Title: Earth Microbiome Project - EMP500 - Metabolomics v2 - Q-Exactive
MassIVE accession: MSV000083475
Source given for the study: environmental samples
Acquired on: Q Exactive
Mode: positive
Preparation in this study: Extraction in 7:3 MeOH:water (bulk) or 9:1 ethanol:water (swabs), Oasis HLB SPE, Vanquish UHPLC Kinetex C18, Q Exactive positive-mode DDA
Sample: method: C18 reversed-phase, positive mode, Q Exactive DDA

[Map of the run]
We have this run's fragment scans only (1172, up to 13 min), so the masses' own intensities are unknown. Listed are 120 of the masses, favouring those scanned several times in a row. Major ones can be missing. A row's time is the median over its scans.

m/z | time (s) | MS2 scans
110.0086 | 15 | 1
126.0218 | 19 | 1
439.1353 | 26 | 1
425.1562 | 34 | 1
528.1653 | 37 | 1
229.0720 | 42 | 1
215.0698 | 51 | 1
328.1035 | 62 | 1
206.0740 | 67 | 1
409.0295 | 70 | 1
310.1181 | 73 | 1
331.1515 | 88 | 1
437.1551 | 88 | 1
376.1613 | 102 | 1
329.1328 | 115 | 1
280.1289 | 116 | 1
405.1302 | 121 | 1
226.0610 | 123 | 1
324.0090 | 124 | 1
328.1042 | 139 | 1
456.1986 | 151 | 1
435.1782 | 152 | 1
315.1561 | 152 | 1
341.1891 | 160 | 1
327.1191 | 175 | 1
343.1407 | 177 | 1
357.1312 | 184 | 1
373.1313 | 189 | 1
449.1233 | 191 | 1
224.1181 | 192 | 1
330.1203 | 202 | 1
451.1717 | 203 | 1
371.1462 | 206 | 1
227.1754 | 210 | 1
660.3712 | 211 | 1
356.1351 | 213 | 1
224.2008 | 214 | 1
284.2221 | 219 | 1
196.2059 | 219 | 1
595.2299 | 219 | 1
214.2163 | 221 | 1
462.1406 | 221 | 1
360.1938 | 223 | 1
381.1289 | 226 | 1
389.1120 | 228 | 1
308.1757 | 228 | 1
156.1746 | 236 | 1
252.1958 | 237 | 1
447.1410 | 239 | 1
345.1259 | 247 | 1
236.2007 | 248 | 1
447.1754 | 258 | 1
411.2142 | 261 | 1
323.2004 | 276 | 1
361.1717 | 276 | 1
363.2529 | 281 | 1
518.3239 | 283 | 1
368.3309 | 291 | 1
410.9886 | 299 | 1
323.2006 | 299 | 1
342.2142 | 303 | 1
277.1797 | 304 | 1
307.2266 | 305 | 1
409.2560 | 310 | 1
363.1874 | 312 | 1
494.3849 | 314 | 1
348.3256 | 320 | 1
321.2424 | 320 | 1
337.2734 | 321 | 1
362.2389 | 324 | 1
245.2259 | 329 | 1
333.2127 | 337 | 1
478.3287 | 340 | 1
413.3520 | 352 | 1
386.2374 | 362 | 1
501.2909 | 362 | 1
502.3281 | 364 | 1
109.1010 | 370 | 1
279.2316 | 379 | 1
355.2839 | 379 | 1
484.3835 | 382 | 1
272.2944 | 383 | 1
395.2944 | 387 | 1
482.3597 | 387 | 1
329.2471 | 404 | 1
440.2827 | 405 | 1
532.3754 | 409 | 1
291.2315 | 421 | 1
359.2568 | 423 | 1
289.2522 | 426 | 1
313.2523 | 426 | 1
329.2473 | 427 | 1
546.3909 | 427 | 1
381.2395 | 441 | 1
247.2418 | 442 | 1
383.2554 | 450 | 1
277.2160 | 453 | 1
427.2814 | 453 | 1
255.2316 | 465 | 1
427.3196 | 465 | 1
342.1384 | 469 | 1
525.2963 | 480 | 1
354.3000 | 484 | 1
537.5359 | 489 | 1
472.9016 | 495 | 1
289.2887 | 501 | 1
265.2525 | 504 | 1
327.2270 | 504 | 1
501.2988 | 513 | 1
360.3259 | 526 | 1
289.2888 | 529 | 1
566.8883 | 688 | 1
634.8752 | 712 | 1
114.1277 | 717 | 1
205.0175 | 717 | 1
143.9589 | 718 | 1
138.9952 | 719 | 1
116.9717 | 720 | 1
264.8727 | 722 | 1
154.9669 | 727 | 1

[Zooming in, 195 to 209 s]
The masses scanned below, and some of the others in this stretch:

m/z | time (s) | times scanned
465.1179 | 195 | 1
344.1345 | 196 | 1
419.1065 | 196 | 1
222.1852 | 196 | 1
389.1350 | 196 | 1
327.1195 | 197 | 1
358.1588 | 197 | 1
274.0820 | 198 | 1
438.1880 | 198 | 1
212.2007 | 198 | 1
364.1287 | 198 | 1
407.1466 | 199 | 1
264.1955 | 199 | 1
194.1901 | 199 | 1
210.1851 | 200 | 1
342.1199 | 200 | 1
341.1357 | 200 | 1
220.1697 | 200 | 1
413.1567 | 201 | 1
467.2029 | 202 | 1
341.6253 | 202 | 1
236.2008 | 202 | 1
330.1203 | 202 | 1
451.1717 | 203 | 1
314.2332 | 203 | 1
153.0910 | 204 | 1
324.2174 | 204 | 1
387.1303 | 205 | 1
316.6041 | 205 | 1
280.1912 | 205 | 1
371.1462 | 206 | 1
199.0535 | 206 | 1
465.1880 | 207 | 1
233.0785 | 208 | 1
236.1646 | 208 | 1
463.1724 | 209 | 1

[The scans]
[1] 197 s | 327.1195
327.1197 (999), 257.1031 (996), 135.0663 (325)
Formula candidates: C15H15N6O3+, score 0.63. Top candidate: [M+H]+ of C15H14N6O3. Low-mass fragments fit 135.0663 C6H7N4+.

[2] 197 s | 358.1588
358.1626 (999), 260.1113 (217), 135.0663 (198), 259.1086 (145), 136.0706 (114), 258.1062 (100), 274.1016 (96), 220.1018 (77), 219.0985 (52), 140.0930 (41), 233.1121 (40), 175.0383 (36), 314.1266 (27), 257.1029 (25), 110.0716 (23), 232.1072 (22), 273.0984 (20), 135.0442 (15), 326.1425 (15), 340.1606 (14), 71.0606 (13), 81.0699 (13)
Low-mass fragments fit 140.0930 C5H10N5+, 135.0663 C6H7N4+, 110.0716 C5H8N3+, 81.0699 C6H9+, 71.0606 C3H7N2+.

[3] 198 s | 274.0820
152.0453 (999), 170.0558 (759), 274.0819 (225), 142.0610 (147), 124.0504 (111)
Fragments: 170.0558 C6H8N3O3+, 152.0453 C6H6N3O2+, 142.0610 C5H8N3O2+, 124.0504 C5H6N3O+. Likely formula C13H11N3O4 ([M+H]+, ion C13H12N3O4+). Confidence 0.99.

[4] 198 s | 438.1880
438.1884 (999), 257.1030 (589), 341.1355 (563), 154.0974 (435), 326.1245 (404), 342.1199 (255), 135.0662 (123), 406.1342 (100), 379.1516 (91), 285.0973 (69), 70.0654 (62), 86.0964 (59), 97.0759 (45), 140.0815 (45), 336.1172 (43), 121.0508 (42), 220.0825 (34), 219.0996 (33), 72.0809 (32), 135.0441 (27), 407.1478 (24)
Likely formula C21H23N7O4 ([M+H]+, ion C21H24N7O4+). Confidence 0.75.

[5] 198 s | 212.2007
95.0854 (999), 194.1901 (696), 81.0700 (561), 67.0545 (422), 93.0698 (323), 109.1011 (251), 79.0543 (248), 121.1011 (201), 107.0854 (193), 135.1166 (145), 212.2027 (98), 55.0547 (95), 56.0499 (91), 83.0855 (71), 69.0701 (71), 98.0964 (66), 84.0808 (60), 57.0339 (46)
Peaks explained: 194.1901 C13H24N+, 95.0854 C7H11+, 81.0700 C6H9+, 67.0545 C5H7+. Likely formula C13H25NO ([M+H]+, ion C13H26NO+). Confidence 0.92.

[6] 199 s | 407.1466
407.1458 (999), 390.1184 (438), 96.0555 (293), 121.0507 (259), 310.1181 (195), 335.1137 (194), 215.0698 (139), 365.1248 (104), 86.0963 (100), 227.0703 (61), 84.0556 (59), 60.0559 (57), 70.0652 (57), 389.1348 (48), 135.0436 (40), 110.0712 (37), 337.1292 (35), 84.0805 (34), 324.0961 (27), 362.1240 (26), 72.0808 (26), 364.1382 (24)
Formula candidates: C20H19N6O4+, score 0.20. Neutral losses: H2O to 389.1348. Low-mass fragments fit 121.0507 C5H5N4+, 96.0555 C4H6N3+, 86.0963 C5H12N+, 84.0556 C3H6N3+, 70.0652 C4H8N+.

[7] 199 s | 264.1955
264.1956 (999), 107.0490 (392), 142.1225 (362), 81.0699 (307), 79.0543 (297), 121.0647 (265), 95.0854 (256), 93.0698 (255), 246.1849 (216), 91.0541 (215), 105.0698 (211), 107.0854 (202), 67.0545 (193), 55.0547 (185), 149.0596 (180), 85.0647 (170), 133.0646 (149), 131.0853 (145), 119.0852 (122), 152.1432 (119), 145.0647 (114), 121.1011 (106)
Ion formula C16H26NO2+; adduct and structure open. Confidence 0.98.

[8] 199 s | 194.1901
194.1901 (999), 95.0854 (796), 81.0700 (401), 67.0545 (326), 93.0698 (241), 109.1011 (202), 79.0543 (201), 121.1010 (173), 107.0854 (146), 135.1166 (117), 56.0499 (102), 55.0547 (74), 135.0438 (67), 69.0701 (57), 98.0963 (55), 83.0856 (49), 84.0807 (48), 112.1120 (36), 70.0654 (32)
Appears at about the same time as scan 5, and the two masses fit one molecule, C13H25NO, as [M+H]+ there and [M+H-H2O]+ here. So this ion is probably C13H24N+.

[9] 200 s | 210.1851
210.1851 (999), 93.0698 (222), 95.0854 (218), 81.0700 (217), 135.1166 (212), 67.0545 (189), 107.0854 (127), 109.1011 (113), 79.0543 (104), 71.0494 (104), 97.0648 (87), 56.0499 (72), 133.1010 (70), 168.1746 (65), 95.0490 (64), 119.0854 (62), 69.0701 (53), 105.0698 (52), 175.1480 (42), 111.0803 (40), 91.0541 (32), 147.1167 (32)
Assigned product ions: 135.1166 C10H15+, 107.0854 C8H11+, 95.0854 C7H11+, 93.0698 C7H9+, 81.0700 C6H9+, 67.0545 C5H7+. Likely formula C13H23NO ([M+H]+, ion C13H24NO+). Confidence 0.78.

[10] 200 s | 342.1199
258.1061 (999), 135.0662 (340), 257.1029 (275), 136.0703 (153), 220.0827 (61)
Likely formula C16H15N5O4 ([M+H]+, ion C16H16N5O4+).

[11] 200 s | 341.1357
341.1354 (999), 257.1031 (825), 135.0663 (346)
Likely formula C16H16N6O3 ([M+H]+, ion C16H17N6O3+). Confidence 0.74.
Chance of each structure for C16H16N6O3 [M+H]+:
clathridimine, CN1C(=N)NC(=Nc2nc(Cc3ccc4c(c3)OCO4)cn2C)C1=O (25%)
Cc1noc(CNc2ncc(Cc3ccc4c(c3)OCO4)c(N)n2)n1 (in silico) (5%)
not listed (70%)

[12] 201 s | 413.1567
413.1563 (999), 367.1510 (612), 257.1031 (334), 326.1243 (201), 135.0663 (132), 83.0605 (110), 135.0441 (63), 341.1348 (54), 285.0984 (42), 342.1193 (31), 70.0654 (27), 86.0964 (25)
Formula candidates: C19H21N6O5+, score 0.67. Top candidate: [M+H]+ of C19H20N6O5. Under C19H21N6O5+: peaks explained: 367.1510 C18H19N6O3+, 326.1243 C16H16N5O3+, 257.1031 C13H13N4O2+. Neutral losses: CH2O2 to 367.1510.

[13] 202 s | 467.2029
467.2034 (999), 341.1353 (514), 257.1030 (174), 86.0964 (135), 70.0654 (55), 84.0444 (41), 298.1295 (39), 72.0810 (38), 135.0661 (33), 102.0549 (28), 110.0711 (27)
Formula candidates: C23H27N6O5+, score 0.32. Low-mass fragments fit 135.0661 C6H7N4+, 86.0964 C5H12N+, 84.0444 C4H6NO+, 72.0810 C4H10N+, 70.0654 C4H8N+.

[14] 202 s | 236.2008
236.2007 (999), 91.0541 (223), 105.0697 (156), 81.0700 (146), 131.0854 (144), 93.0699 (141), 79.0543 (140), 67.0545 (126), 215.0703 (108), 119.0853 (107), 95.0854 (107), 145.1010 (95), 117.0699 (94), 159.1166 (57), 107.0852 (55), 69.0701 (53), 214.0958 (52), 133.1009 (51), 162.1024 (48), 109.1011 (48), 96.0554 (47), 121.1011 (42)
Fragments: 105.0697 C8H9+, 93.0699 C7H9+, 91.0541 C7H7+, 81.0700 C6H9+. Ion formula C15H26NO+; adduct and structure open. Confidence 0.99.

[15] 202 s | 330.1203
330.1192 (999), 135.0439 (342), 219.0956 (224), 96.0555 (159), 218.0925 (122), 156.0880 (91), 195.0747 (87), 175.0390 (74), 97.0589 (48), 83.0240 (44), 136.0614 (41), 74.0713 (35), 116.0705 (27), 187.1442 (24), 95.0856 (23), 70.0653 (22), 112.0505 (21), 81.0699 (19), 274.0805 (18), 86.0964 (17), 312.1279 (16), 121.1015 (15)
Low-mass fragments fit 136.0614 C5H6N5+, 116.0705 C5H10NO2+, 96.0555 C4H6N3+, 83.0240 C3H3N2O+, 74.0713 C2H8N3+.

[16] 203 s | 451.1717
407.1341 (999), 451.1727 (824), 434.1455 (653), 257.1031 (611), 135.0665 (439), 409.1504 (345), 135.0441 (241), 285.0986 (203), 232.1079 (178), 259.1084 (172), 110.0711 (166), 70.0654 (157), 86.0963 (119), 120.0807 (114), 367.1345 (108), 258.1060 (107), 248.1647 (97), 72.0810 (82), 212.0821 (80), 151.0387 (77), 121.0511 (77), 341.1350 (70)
Formula candidates: C22H23N6O5+, score 0.29. Neutral losses: NH3 to 434.1455. Low-mass fragments fit 135.0665 C6H7N4+, 120.0807 C8H10N+, 110.0711 C5H8N3+, 86.0963 C5H12N+, 70.0654 C4H8N+.

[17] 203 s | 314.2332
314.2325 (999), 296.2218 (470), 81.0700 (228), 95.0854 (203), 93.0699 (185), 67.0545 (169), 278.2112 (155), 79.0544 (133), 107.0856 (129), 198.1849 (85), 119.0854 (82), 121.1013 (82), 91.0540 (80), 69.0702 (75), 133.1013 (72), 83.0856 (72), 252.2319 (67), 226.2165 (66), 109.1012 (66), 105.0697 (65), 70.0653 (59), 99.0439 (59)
The ion is best explained as C17H32NO4+.

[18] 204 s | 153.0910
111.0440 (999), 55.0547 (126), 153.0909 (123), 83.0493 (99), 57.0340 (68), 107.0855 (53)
Assigned product ions: 111.0440 C6H7O2+, 83.0493 C5H7O+, 57.0340 C3H5O+, 55.0547 C4H7+. Likely formula C9H12O2 ([M+H]+, ion C9H13O2+). Confidence 0.80.
Chance of each structure for C9H12O2 [M+H]+:
2-Isopropyl-1,4-benzenediol, CC(C)c1cc(O)ccc1O (9%)
4-butylcyclopent-4-ene-1,3-dione, CCCCC1=CC(=O)CC1=O (7%)
3-butylidene-5-methylfuran-2-one, CCCC=C1C=C(C)OC1=O (5%)
not listed (79%)

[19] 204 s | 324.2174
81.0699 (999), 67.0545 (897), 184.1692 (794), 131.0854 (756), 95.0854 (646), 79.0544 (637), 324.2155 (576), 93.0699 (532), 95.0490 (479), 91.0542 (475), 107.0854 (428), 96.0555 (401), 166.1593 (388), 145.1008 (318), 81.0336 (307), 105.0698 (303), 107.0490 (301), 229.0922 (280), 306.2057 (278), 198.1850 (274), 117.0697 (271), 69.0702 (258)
Ion formula C18H30NO4+; adduct and structure open. Confidence 0.95.

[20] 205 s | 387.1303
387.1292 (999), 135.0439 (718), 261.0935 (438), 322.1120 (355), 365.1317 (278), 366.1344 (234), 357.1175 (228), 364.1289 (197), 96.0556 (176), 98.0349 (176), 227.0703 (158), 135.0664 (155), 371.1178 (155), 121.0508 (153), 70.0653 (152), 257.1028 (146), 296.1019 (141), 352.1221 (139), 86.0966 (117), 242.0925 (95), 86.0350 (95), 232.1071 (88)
Low-mass fragments fit 135.0664 C6H7N4+, 121.0508 C5H5N4+, 98.0349 C3H4N3O+, 96.0556 C4H6N3+, 70.0653 C4H8N+.

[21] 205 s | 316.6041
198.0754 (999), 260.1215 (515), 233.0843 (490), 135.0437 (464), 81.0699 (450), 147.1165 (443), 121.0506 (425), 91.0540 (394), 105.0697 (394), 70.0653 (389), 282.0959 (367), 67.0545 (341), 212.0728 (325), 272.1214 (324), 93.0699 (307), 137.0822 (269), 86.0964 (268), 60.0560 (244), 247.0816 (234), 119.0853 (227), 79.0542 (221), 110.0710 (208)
Low-mass fragments fit 105.0697 C8H9+, 91.0540 C7H7+, 81.0699 C6H9+, 70.0653 C4H8N+, 67.0545 C5H7+.

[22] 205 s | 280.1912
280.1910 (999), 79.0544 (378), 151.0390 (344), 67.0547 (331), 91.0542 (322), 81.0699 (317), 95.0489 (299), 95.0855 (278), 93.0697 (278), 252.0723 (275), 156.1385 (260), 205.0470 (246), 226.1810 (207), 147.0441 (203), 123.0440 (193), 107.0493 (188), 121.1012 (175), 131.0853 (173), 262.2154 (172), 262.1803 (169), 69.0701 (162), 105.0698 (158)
Best ion formula, uncertain: C16H26NO3+. This scan alone may not settle the call. Confidence 0.89.

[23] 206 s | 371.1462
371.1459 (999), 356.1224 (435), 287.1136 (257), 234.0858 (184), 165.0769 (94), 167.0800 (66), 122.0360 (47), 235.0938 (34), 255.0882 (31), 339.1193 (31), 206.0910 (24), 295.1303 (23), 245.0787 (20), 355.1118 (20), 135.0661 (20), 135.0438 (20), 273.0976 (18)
Best ion formula, uncertain: C19H24NaO6+. Another ion of the same compound would help confirm this. Confidence 0.59.

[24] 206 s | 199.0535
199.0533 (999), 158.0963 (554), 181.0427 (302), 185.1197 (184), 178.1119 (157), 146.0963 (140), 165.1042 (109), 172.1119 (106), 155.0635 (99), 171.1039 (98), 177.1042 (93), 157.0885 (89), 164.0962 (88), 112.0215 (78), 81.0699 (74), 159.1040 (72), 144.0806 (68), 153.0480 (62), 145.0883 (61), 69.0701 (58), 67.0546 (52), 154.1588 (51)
Best ion formula, uncertain: C8H11N2O2S+. Another ion of the same compound would help confirm this.

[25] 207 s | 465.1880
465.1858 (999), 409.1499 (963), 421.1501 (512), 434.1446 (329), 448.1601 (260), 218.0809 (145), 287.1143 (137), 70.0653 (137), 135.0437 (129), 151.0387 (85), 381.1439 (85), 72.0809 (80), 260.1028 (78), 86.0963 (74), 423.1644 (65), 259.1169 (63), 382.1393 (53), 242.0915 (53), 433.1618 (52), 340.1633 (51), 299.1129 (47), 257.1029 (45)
Assigned ions: 421.1501 C22H21N4O5+, 409.1499 C21H21N4O5+. Best ion formula, uncertain: C23H25N6O5+. Confidence 0.53.

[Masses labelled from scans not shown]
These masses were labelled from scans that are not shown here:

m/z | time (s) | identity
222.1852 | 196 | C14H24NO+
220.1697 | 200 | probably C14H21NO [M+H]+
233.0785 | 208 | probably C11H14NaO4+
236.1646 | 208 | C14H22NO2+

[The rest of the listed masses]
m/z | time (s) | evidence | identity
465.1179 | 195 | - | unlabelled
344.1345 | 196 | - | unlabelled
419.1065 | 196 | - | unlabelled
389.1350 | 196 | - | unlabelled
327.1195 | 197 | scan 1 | unlabelled
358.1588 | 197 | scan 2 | unlabelled
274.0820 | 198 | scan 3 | probably C13H11N3O4 [M+H]+
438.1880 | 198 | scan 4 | probably C21H23N7O4 [M+H]+
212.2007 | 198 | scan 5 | probably C13H25NO [M+H]+
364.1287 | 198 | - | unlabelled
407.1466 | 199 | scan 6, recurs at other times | unlabelled (perhaps background, or a peak's tail)
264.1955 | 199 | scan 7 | C16H26NO2+
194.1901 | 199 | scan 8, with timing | probably [M+H-H2O]+ of the molecule that gives 212.2007 (C13H25NO)
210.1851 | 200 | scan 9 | probably C13H23NO [M+H]+
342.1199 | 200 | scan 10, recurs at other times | probably C16H15N5O4 [M+H]+ (perhaps background, or a peak's tail)
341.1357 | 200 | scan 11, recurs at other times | probably C16H16N6O3 [M+H]+ (perhaps background, or a peak's tail)
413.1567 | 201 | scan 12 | unlabelled
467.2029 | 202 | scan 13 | unlabelled
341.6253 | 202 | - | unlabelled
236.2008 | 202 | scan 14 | C15H26NO+
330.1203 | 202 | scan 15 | unlabelled
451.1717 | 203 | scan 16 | unlabelled
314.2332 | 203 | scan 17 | C17H32NO4+
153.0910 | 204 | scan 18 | probably C9H12O2 [M+H]+
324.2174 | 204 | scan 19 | C18H30NO4+
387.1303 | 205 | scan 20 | unlabelled
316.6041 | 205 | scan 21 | unlabelled
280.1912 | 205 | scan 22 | tentatively C16H26NO3+
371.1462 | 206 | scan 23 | tentatively C19H24NaO6+
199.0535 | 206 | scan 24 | tentatively C8H11N2O2S+
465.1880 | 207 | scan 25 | tentatively C23H25N6O5+
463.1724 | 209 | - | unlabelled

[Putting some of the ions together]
- At 198 s, 2 masses probably come from one molecule, C13H25NO: 212.2007 [M+H]+ and 194.1901 [M+H-H2O]+.